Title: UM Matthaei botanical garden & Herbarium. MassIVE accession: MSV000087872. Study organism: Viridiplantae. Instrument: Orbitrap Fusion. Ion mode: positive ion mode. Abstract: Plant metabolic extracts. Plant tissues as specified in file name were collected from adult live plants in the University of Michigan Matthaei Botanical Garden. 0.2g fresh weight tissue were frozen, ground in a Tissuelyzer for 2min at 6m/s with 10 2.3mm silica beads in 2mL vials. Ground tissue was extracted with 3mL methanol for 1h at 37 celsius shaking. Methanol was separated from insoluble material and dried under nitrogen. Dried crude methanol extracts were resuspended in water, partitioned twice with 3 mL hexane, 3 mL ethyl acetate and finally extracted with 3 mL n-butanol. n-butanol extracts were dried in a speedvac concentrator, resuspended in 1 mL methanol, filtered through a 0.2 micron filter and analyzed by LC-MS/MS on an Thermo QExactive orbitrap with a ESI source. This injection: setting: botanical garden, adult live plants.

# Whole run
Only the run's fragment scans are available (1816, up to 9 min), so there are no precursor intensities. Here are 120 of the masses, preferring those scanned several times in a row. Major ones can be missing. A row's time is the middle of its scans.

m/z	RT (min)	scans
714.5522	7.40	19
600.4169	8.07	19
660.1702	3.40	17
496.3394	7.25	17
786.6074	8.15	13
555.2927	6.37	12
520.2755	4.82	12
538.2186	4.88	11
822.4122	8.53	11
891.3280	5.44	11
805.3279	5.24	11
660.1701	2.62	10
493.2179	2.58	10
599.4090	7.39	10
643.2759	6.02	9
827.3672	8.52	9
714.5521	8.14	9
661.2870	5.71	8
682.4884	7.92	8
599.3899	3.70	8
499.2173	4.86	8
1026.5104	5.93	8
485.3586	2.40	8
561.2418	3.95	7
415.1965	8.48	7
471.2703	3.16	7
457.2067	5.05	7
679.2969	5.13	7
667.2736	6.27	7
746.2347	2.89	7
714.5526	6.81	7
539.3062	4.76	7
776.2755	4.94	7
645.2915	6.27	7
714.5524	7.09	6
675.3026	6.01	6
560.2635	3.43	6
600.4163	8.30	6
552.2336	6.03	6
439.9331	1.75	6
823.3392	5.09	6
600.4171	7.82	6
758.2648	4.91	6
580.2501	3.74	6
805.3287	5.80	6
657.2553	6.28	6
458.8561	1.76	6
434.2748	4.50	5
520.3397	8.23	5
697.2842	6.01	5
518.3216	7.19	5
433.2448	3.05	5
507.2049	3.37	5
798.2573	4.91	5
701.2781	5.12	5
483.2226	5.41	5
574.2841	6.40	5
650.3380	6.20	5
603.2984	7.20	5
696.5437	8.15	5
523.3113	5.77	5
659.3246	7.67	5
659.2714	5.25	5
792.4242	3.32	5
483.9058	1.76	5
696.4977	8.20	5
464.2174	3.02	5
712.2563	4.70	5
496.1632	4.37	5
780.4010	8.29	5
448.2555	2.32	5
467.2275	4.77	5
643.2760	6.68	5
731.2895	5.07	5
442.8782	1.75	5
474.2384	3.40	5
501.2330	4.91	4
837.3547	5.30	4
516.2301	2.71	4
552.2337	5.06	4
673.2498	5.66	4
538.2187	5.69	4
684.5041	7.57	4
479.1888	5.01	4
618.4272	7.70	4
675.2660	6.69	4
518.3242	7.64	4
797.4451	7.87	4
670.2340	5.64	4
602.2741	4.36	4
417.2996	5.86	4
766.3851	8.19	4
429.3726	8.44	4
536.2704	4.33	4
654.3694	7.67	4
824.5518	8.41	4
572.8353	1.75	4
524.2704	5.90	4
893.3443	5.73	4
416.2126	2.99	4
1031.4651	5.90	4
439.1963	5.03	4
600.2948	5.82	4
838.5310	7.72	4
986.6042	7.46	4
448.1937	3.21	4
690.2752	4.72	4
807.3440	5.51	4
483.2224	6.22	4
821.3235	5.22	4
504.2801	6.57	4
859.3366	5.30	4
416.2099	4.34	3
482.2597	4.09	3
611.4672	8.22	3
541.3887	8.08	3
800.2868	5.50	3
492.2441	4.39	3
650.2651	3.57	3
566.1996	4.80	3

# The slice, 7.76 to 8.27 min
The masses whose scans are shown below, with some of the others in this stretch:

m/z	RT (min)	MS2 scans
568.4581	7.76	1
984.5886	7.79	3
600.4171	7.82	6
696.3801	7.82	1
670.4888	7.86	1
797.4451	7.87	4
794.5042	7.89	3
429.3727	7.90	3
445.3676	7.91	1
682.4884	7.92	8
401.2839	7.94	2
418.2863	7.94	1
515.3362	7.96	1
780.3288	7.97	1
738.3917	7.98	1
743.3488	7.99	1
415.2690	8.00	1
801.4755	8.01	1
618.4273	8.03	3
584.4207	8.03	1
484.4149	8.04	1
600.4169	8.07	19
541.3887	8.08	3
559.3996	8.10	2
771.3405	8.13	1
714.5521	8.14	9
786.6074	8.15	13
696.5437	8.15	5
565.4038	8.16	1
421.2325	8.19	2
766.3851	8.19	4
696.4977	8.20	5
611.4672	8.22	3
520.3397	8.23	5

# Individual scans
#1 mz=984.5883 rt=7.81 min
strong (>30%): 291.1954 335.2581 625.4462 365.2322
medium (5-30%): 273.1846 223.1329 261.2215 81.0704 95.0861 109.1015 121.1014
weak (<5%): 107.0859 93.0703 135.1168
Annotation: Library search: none. No confident formula. Low-mass fragments fit 121.1014 C9H13+, 109.1015 C8H13+, 95.0861 C7H11+, 81.0704 C6H9+.

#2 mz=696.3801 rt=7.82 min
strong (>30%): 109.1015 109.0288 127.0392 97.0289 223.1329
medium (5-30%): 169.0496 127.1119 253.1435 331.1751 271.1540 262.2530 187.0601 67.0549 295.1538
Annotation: Ion C32H58NO15+, likely [M+NH4]+ of C32H54O15; structure open. (p = 1.00).
Structure candidates for C32H54O15 [M+NH4]+, most likely first:
  CCC(C)CCCC(=O)OC1C(COC(C)=O)OC(OCC2(O)OC(CO)C(OC(C)=O)C2OC(=O)CCCC(C)CC)C(O)C1O 0.08
  CC(=O)OCC1OC(OCC2(O)OC(CO)C(OC(C)=O)C2OC(=O)CCCCC(C)C)C(O)C(O)C1OC(=O)CCCCC(C)C 0.05
  not listed 0.87
Peak assignments:
  m/z 331.1751 C16H27O7+
  m/z 295.1538 C16H23O5+
  m/z 271.1540 C14H23O5+
  m/z 262.2530 C18H32N+
  m/z 253.1435 C14H21O4+
  m/z 223.1329 C13H19O3+
  m/z 187.0601 C8H11O5+
  m/z 169.0496 C8H9O4+
  m/z 127.1119 C8H15O+
  m/z 127.0392 C6H7O3+
  m/z 109.1015 C8H13+
  m/z 109.0288 C6H5O2+
  m/z 97.0289 C5H5O2+
  m/z 67.0549 C5H7+

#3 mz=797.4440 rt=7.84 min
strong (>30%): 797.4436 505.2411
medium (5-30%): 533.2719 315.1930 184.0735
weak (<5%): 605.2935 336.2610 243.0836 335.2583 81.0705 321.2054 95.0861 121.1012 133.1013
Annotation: [M+Na]+ of C43H66O12; a weak lead is arabidopside A, CCC=CCC1C(=O)C=CC1CCCCCCCC(=O)OCC(COC1OC(CO)C(O)C(O)C1O)OC(=O)CCCCCC1C=CC(=O)C1CC=CCC or something close to it. (p = 0.50).
Structure candidates for C43H66O12 [M+Na]+, most likely first:
  arabidopside A, CCC=CCC1C(=O)C=CC1CCCCCCCC(=O)OCC(COC1OC(CO)C(O)C(O)C1O)OC(=O)CCCCCC1C=CC(=O)C1CC=CCC 0.38
  CCC=CCC1C(=O)C=CC1CCCCCCCC(=O)OC(COC(=O)CCCCCC1C=CC(=O)C1CC=CCC)COC1OC(CO)C(O)C(O)C1O (in silico) 0.04
  not listed 0.58
Peak assignments:
  m/z 797.4436 C43H66NaO12+ (precursor)
  m/z 605.2935 C30H46NaO11+ (loss of C13H20O)
  m/z 533.2719 C27H42NaO9+
  m/z 505.2411 C25H38NaO9+
  m/z 335.2583 C21H35O3+
  m/z 321.2054 C19H29O4+
  m/z 315.1930 C18H28NaO3+
  m/z 243.0836 C9H16NaO6+
  m/z 133.1013 C10H13+
  m/z 121.1012 C9H13+
  m/z 95.0861 C7H11+
  m/z 81.0705 C6H9+

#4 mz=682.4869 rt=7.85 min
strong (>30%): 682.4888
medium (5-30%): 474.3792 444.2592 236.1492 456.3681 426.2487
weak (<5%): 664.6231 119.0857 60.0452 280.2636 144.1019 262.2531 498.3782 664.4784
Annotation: Tentative composition C38H68NO9+.
Peak assignments:
  m/z 682.4888 C38H68NO9+ (precursor)
  m/z 664.4784 C38H66NO8+ (loss of H2O)
  m/z 498.3782 C28H52NO6+ (loss of C10H16O3)
  m/z 474.3792 C26H52NO6+
  m/z 456.3681 C26H50NO5+
  m/z 444.2592 C22H38NO8+
  m/z 426.2487 C22H36NO7+
  m/z 280.2636 C18H34NO+
  m/z 262.2531 C18H32N+
  m/z 236.1492 C10H22NO5+
  m/z 144.1019 C7H14NO2+
  m/z 119.0857 C9H11+
  m/z 60.0452 C2H6NO+

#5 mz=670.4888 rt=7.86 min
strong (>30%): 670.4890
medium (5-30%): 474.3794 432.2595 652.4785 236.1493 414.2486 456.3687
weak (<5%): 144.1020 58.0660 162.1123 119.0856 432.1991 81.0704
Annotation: C37H68NO9+ fits the precursor's mass; [M+H]+ of C37H67NO9. Structure not assigned.
Peak assignments:
  m/z 670.4890 C37H68NO9+ (precursor)
  m/z 652.4785 C37H66NO8+ (loss of H2O)
  m/z 474.3794 C26H52NO6+ (loss of C11H16O3)
  m/z 456.3687 C26H50NO5+
  m/z 432.2595 C21H38NO8+
  m/z 414.2486 C21H36NO7+
  m/z 236.1493 C10H22NO5+
  m/z 144.1020 C7H14NO2+

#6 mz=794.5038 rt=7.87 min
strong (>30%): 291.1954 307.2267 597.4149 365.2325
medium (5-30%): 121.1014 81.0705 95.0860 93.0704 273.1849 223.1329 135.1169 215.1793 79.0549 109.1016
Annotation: Ion C43H72NO12+, likely [M+NH4]+ of C43H68O12; structure open. (p = 0.89).
Peak assignments:
  m/z 597.4149 C37H57O6+ (loss of C6H15NO6)
  m/z 365.2325 C21H33O5+
  m/z 307.2267 C19H31O3+
  m/z 291.1954 C18H27O3+
  m/z 273.1849 C18H25O2+
  m/z 223.1329 C13H19O3+
  m/z 215.1793 C16H23+
  m/z 135.1169 C10H15+
  m/z 121.1014 C9H13+
  m/z 109.1016 C8H13+
  m/z 95.0860 C7H11+
  m/z 93.0704 C7H9+
  m/z 81.0705 C6H9+
  m/z 79.0549 C6H7+

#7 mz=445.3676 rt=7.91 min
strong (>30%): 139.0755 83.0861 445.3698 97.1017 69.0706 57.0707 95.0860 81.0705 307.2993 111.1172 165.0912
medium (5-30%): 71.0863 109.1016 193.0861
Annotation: The ion is C29H49O3+. (p = 0.98).
Peak assignments:
  m/z 445.3698 C29H49O3+ (precursor)
  m/z 307.2993 C21H39O+ (loss of C8H10O2)
  m/z 193.0861 C11H13O3+
  m/z 165.0912 C10H13O2+
  m/z 139.0755 C8H11O2+
  m/z 111.1172 C8H15+
  m/z 109.1016 C8H13+
  m/z 97.1017 C7H13+
  m/z 95.0860 C7H11+
  m/z 83.0861 C6H11+
  m/z 81.0705 C6H9+
  m/z 71.0863 C5H11+
  m/z 69.0706 C5H9+
  m/z 57.0707 C4H9+

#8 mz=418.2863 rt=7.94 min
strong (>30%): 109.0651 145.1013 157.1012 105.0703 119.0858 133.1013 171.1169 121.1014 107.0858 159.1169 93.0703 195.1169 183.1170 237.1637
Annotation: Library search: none. Formula candidates: C27H36N3O+, score 0.10; C25H41NO2P+, score 0.09. Low-mass fragments fit 171.1169 C13H15+, 159.1169 C12H15+, 157.1012 C12H13+, 145.1013 C11H13+, 133.1013 C10H13+, 121.1014 C9H13+, 119.0858 C9H11+, 109.0651 C7H9O+, 107.0858 C8H11+, 105.0703 C8H9+, 93.0703 C7H9+.

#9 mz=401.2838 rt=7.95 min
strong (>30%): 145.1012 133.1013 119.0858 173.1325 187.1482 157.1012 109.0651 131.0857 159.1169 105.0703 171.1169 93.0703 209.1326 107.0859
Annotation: Precursor ion composition C29H37O+; no structure assigned.
Peak assignments:
  m/z 209.1326 C16H17+ (loss of C13H20O)
  m/z 187.1482 C14H19+
  m/z 173.1325 C13H17+
  m/z 171.1169 C13H15+
  m/z 159.1169 C12H15+
  m/z 157.1012 C12H13+
  m/z 145.1012 C11H13+
  m/z 133.1013 C10H13+
  m/z 131.0857 C10H11+
  m/z 119.0858 C9H11+
  m/z 109.0651 C7H9O+
  m/z 107.0859 C8H11+
  m/z 105.0703 C8H9+
  m/z 93.0703 C7H9+

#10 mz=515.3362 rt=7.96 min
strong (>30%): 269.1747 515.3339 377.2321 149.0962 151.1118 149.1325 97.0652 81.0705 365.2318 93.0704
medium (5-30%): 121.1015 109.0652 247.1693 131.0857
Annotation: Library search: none. No confident formula. Low-mass fragments fit 151.1118 C10H15O+, 149.1325 C11H17+, 149.0962 C10H13O+, 131.0857 C10H11+, 121.1015 C9H13+, 109.0652 C7H9O+, 97.0652 C6H9O+, 93.0704 C7H9+, 81.0705 C6H9+.

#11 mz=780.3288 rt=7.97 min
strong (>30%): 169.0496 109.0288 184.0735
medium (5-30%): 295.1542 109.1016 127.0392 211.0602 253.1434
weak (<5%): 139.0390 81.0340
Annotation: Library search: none. No confident formula. Low-mass fragments fit 169.0496 C8H9O4+, 127.0392 C6H7O3+, 109.1016 C8H13+, 109.0288 C6H5O2+.

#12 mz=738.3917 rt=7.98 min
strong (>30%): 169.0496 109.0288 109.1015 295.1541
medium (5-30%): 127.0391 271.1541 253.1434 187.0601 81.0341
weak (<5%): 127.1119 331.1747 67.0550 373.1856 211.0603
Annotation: Ion C34H60NO16+, likely [M+NH4]+ of C34H56O16; structure open. (p = 0.99).
Peak assignments:
  m/z 373.1856 C18H29O8+
  m/z 331.1747 C16H27O7+
  m/z 295.1541 C16H23O5+
  m/z 271.1541 C14H23O5+
  m/z 253.1434 C14H21O4+
  m/z 187.0601 C8H11O5+
  m/z 169.0496 C8H9O4+
  m/z 127.1119 C8H15O+
  m/z 127.0391 C6H7O3+
  m/z 109.1015 C8H13+
  m/z 109.0288 C6H5O2+
  m/z 81.0341 C5H5O+
  m/z 67.0550 C5H7+

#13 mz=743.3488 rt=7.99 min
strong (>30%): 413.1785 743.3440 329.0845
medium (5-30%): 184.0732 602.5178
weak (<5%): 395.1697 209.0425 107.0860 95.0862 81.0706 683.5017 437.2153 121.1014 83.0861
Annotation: Comes out with scan 12, and the two masses fit one molecule, C34H56O16, as [M+NH4]+ there and [M+Na]+ here. The ion is then C34H56NaO16+.
Peak assignments:
  m/z 743.3440 C34H56NaO16+ (precursor)
  m/z 413.1785 C18H30NaO9+
  m/z 395.1697 C20H27O8+
  m/z 329.0845 C12H18NaO9+
  m/z 209.0425 C8H10NaO5+

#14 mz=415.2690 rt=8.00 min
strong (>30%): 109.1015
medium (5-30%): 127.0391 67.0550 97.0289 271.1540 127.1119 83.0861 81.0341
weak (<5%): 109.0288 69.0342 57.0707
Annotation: The ion is C22H39O7+. (p = 0.95).
Peak assignments:
  m/z 271.1540 C14H23O5+ (loss of C8H16O2)
  m/z 127.1119 C8H15O+
  m/z 127.0391 C6H7O3+
  m/z 109.1015 C8H13+
  m/z 109.0288 C6H5O2+
  m/z 97.0289 C5H5O2+
  m/z 83.0861 C6H11+
  m/z 81.0341 C5H5O+
  m/z 67.0550 C5H7+

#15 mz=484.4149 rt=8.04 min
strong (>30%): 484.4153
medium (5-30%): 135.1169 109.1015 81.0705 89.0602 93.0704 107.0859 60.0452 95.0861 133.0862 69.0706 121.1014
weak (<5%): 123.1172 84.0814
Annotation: The ion is C32H54NO2+. (p = 1.00).
Peak assignments:
  m/z 484.4153 C32H54NO2+ (precursor)
  m/z 135.1169 C10H15+
  m/z 123.1172 C9H15+
  m/z 121.1014 C9H13+
  m/z 109.1015 C8H13+
  m/z 107.0859 C8H11+
  m/z 95.0861 C7H11+
  m/z 93.0704 C7H9+
  m/z 84.0814 C5H10N+
  m/z 81.0705 C6H9+
  m/z 69.0706 C5H9+
  m/z 60.0452 C2H6NO+

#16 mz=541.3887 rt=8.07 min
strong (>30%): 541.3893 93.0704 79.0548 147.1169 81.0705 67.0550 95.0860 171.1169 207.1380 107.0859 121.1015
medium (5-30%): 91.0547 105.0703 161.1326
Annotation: The ion is C34H53O5+. (p = 0.98).
Peak assignments:
  m/z 541.3893 C34H53O5+ (precursor)
  m/z 207.1380 C13H19O2+
  m/z 171.1169 C13H15+
  m/z 161.1326 C12H17+
  m/z 147.1169 C11H15+
  m/z 121.1015 C9H13+
  m/z 107.0859 C8H11+
  m/z 105.0703 C8H9+
  m/z 95.0860 C7H11+
  m/z 93.0704 C7H9+
  m/z 91.0547 C7H7+
  m/z 81.0705 C6H9+
  m/z 79.0548 C6H7+
  m/z 67.0550 C5H7+

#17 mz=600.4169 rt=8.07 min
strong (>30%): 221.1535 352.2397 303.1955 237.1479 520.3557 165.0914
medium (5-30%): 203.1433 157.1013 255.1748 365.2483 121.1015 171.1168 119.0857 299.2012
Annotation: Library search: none. No confident formula. Low-mass fragments fit 171.1168 C13H15+, 165.0914 C10H13O2+, 157.1013 C12H13+, 121.1015 C9H13+, 119.0857 C9H11+.

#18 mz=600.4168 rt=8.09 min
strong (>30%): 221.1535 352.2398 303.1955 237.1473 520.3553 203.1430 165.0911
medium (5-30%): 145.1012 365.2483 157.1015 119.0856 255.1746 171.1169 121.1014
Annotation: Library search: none. No confident formula. Low-mass fragments fit 171.1169 C13H15+, 157.1015 C12H13+, 145.1012 C11H13+, 121.1014 C9H13+, 119.0856 C9H11+.

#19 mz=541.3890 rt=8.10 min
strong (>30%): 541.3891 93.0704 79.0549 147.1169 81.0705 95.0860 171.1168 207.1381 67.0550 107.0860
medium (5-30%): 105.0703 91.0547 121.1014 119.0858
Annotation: Tentative composition C34H53O5+.
Peak assignments:
  m/z 541.3891 C34H53O5+ (precursor)
  m/z 207.1381 C13H19O2+
  m/z 171.1168 C13H15+
  m/z 147.1169 C11H15+
  m/z 121.1014 C9H13+
  m/z 119.0858 C9H11+
  m/z 107.0860 C8H11+
  m/z 105.0703 C8H9+
  m/z 95.0860 C7H11+
  m/z 93.0704 C7H9+
  m/z 91.0547 C7H7+
  m/z 81.0705 C6H9+
  m/z 79.0549 C6H7+
  m/z 67.0550 C5H7+

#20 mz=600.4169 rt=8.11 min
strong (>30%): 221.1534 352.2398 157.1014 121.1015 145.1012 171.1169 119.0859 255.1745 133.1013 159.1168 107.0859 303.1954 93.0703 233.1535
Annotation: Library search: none. Formula candidates: C36H59NO4P+, score 0.23. Low-mass fragments fit 171.1169 C13H15+, 159.1168 C12H15+, 157.1014 C12H13+, 145.1012 C11H13+, 133.1013 C10H13+, 121.1015 C9H13+, 119.0859 C9H11+, 107.0859 C8H11+, 93.0703 C7H9+.

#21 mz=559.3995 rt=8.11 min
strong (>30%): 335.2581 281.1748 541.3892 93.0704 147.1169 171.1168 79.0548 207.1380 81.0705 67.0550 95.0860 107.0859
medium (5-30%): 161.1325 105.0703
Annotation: Tentative composition C34H55O6+. (p = 0.81).
Peak assignments:
  m/z 541.3892 C34H53O5+ (loss of H2O)
  m/z 335.2581 C21H35O3+
  m/z 281.1748 C16H25O4+
  m/z 207.1380 C13H19O2+
  m/z 171.1168 C13H15+
  m/z 161.1325 C12H17+
  m/z 147.1169 C11H15+
  m/z 107.0859 C8H11+
  m/z 105.0703 C8H9+
  m/z 95.0860 C7H11+
  m/z 93.0704 C7H9+
  m/z 81.0705 C6H9+
  m/z 79.0548 C6H7+
  m/z 67.0550 C5H7+

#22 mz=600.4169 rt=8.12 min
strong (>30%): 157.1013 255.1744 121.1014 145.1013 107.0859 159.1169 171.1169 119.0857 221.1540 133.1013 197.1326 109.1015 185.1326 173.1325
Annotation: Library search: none. Formula candidates: C36H59NO4P+, score 0.22. Low-mass fragments fit 173.1325 C13H17+, 171.1169 C13H15+, 159.1169 C12H15+, 157.1013 C12H13+, 145.1013 C11H13+, 133.1013 C10H13+, 121.1014 C9H13+, 119.0857 C9H11+, 109.1015 C8H13+, 107.0859 C8H11+.

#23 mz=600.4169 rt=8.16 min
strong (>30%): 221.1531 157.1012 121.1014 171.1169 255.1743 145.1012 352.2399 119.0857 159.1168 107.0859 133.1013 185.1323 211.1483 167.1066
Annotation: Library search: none. Formula candidates: C36H59NO4P+, score 0.22. Low-mass fragments fit 171.1169 C13H15+, 159.1168 C12H15+, 157.1012 C12H13+, 145.1012 C11H13+, 133.1013 C10H13+, 121.1014 C9H13+, 119.0857 C9H11+, 107.0859 C8H11+.

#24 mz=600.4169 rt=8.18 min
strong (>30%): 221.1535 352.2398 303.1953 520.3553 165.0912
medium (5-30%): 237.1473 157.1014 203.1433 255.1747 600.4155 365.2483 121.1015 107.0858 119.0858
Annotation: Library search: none. No confident formula. Low-mass fragments fit 157.1014 C12H13+, 121.1015 C9H13+, 119.0858 C9H11+, 107.0858 C8H11+.

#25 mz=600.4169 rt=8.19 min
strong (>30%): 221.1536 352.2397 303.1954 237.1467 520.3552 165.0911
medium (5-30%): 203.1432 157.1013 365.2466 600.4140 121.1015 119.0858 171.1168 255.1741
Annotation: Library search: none. No confident formula. Low-mass fragments fit 171.1168 C13H15+, 157.1013 C12H13+, 121.1015 C9H13+, 119.0858 C9H11+.

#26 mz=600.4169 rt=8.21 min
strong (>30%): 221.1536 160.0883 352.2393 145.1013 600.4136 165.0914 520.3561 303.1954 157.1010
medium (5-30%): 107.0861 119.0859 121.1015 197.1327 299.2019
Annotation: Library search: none. Formula candidates: C36H59NO4P+, score 0.20. Low-mass fragments fit 165.0914 C10H13O2+, 157.1010 C12H13+, 145.1013 C11H13+, 121.1015 C9H13+, 119.0859 C9H11+, 107.0861 C8H11+.

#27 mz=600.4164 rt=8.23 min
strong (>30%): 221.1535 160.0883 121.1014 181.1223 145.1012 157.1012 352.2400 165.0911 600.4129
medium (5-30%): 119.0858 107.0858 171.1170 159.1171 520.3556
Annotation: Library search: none. No confident formula. Low-mass fragments fit 171.1170 C13H15+, 159.1171 C12H15+, 157.1012 C12H13+, 145.1012 C11H13+, 121.1014 C9H13+, 119.0858 C9H11+, 107.0858 C8H11+.

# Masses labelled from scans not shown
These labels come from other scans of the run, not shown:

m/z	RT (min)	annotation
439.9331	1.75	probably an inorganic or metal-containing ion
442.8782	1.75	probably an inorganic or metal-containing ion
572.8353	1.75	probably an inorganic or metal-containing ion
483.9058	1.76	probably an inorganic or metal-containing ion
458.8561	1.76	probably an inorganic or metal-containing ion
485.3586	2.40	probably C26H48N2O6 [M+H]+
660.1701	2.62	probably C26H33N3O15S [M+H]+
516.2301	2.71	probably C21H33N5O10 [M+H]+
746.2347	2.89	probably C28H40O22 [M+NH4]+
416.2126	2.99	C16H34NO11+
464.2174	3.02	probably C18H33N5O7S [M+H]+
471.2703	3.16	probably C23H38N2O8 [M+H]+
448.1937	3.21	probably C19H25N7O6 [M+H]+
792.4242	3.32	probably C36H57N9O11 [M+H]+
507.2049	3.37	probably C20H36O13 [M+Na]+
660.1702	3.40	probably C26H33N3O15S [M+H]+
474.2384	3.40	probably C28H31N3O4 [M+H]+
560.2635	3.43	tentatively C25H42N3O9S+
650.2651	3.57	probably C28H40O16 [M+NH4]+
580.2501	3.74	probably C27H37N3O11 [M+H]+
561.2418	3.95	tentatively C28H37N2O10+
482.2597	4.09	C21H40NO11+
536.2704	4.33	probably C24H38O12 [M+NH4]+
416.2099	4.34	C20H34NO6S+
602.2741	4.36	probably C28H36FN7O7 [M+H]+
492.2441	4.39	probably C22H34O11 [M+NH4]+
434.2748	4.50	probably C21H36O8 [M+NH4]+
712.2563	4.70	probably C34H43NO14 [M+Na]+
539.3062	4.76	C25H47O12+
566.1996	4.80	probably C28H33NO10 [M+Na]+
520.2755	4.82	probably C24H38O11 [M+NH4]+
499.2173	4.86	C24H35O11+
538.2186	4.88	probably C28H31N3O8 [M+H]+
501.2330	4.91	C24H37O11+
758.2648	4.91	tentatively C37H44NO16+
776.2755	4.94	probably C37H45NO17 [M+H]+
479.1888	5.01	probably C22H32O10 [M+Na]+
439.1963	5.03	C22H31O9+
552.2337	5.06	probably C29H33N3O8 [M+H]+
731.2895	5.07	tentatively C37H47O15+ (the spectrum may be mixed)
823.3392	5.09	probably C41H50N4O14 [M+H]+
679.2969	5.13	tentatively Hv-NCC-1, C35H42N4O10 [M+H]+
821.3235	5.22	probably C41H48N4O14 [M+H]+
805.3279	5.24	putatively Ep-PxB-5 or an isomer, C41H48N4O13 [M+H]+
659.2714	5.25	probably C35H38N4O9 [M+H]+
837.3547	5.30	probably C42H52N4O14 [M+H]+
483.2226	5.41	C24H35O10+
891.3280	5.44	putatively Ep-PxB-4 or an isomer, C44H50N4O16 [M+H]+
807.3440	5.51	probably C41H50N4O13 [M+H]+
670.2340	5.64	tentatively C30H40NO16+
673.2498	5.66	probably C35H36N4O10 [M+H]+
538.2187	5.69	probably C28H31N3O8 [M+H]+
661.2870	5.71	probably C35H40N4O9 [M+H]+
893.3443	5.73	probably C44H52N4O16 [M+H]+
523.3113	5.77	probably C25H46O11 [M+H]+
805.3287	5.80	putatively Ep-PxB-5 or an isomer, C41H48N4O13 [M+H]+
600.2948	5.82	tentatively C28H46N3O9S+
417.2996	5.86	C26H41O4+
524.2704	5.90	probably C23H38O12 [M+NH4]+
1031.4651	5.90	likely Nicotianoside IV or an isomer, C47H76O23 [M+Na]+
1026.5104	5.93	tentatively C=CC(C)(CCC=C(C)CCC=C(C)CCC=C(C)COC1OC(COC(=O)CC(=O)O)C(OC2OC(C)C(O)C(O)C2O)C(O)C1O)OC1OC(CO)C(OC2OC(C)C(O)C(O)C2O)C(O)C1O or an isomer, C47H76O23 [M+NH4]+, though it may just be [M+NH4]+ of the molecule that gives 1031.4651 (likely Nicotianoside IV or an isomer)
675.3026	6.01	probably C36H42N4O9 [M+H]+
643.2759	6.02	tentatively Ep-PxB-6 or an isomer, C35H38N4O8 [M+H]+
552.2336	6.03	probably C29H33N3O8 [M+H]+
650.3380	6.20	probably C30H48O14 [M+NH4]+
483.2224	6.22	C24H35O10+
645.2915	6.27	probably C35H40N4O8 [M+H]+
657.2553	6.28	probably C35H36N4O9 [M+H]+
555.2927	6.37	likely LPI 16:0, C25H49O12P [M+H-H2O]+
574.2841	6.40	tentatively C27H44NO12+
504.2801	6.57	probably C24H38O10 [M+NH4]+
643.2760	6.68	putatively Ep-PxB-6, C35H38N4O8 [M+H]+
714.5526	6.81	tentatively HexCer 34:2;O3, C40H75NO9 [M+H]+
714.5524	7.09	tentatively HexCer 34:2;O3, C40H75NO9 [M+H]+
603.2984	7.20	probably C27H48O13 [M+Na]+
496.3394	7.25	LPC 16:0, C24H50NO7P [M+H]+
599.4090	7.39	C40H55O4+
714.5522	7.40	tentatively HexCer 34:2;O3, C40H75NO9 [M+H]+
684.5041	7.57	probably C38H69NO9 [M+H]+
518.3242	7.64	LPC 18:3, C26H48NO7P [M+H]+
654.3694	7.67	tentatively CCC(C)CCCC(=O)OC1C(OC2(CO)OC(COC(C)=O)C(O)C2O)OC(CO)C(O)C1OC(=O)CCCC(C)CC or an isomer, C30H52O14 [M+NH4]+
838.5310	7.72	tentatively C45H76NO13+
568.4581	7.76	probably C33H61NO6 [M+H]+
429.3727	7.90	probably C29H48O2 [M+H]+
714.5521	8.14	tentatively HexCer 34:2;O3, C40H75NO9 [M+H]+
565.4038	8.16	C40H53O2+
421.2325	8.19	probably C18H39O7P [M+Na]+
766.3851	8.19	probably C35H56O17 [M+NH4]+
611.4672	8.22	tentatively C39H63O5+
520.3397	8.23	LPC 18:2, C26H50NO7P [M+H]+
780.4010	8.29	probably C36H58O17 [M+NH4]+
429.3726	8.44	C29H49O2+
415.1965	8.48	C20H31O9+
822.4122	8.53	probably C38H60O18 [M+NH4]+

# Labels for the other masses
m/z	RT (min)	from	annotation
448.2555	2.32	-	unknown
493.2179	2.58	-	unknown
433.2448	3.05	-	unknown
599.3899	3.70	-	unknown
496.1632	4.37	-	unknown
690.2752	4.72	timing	probably [M+H]+ of the molecule that gives 712.2563 (C34H43NO14)
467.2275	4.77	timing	probably [M+H-2H2O]+ of the molecule that gives 520.2755 (C24H38O11)
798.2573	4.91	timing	probably [M+Na]+ of the molecule that gives 776.2755 (C37H45NO17)
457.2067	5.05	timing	probably [M+H]+ of the molecule that gives 479.1888 (C22H32O10)
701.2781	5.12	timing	probably [M+Na]+ of the molecule that gives 679.2969 (tentatively Hv-NCC-1)
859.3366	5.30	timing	probably [M+Na]+ of the molecule that gives 837.3547 (C42H52N4O14)
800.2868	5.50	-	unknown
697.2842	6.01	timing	probably [M+Na]+ of the molecule that gives 675.3026 (C36H42N4O9)
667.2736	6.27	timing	probably [M+Na]+ of the molecule that gives 645.2915 (C35H40N4O8)
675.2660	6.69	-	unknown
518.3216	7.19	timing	probably [M+Na]+ of the molecule that gives 496.3394 (LPC 16:0)
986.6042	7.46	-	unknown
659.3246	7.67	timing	probably [M+Na]+ of the molecule that gives 654.3694 (C30H52O14)
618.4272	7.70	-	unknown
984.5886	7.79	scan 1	unknown
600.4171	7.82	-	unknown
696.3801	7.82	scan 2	probably C32H54O15 [M+NH4]+
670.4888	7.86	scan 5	probably C37H67NO9 [M+H]+
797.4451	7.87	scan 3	tentatively arabidopside A or an isomer, C43H66O12 [M+Na]+
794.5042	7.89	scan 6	probably C43H68O12 [M+NH4]+
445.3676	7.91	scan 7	C29H49O3+
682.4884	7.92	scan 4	tentatively C38H68NO9+
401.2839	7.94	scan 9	C29H37O+
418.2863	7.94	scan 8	unknown
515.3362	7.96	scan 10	unknown
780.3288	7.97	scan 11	unknown
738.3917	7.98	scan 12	probably C34H56O16 [M+NH4]+
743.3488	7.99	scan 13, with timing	probably [M+Na]+ of the molecule that gives 738.3917 (C34H56O16)
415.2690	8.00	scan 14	C22H39O7+
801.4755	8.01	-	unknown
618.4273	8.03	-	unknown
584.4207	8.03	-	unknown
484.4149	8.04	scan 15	C32H54NO2+
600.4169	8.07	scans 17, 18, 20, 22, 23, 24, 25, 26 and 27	unknown
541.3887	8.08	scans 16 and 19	C34H53O5+
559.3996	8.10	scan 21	tentatively C34H55O6+
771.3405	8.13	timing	probably [M+Na]+ of the molecule that gives 766.3851 (C35H56O17)
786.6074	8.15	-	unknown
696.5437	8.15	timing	probably [M+H-H2O]+ of the molecule that gives 714.5521 (tentatively HexCer 34:2;O3)
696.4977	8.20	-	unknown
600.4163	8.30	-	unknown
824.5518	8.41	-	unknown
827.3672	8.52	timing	probably [M+Na]+ of the molecule that gives 822.4122 (C38H60O18)

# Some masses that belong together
- At 4.70 min, 2 masses probably come from one molecule, C34H43NO14: 712.2563 [M+Na]+ and 690.2752 [M+H]+.
- At 4.82 min, 2 masses probably come from one molecule, C24H38O11: 520.2755 [M+NH4]+ and 467.2275 [M+H-2H2O]+.
- At 4.94 min, 2 masses probably come from one molecule, C37H45NO17: 776.2755 [M+H]+ and 798.2573 [M+Na]+.
- At 5.01 min, 2 masses probably come from one molecule, C22H32O10: 479.1888 [M+Na]+ and 457.2067 [M+H]+.
- At 5.13 min, 2 masses probably come from one molecule, tentatively Hv-NCC-1 (C35H42N4O10): 679.2969 [M+H]+ and 701.2781 [M+Na]+.
- At 5.30 min, 2 masses probably come from one molecule, C42H52N4O14: 837.3547 [M+H]+ and 859.3366 [M+Na]+.
- At 6.01 min, 2 masses probably come from one molecule, C36H42N4O9: 675.3026 [M+H]+ and 697.2842 [M+Na]+.
- At 6.27 min, 2 masses probably come from one molecule, C35H40N4O8: 645.2915 [M+H]+ and 667.2736 [M+Na]+.
- At 7.25 min, 2 masses probably come from one molecule, LPC 16:0 (C24H50NO7P): 496.3394 [M+H]+ and 518.3216 [M+Na]+.
- At 7.67 min, 2 masses probably come from one molecule, tentatively CCC(C)CCCC(=O)OC1C(OC2(CO)OC(COC(C)=O)C(O)C2O)OC(CO)C(O)C1OC(=O)CCCC(C)CC or an isomer (C30H52O14): 654.3694 [M+NH4]+ and 659.3246 [M+Na]+.
- At 7.98 min, 2 masses probably come from one molecule, C34H56O16: 738.3917 [M+NH4]+ and 743.3488 [M+Na]+.
- At 8.14 min, 2 masses probably come from one molecule, tentatively HexCer 34:2;O3 (C40H75NO9): 714.5521 [M+H]+ and 696.5437 [M+H-H2O]+.
- At 8.19 min, 2 masses probably come from one molecule, C35H56O17: 766.3851 [M+NH4]+ and 771.3405 [M+Na]+.
- At 8.53 min, 2 masses probably come from one molecule, C38H60O18: 822.4122 [M+NH4]+ and 827.3672 [M+Na]+.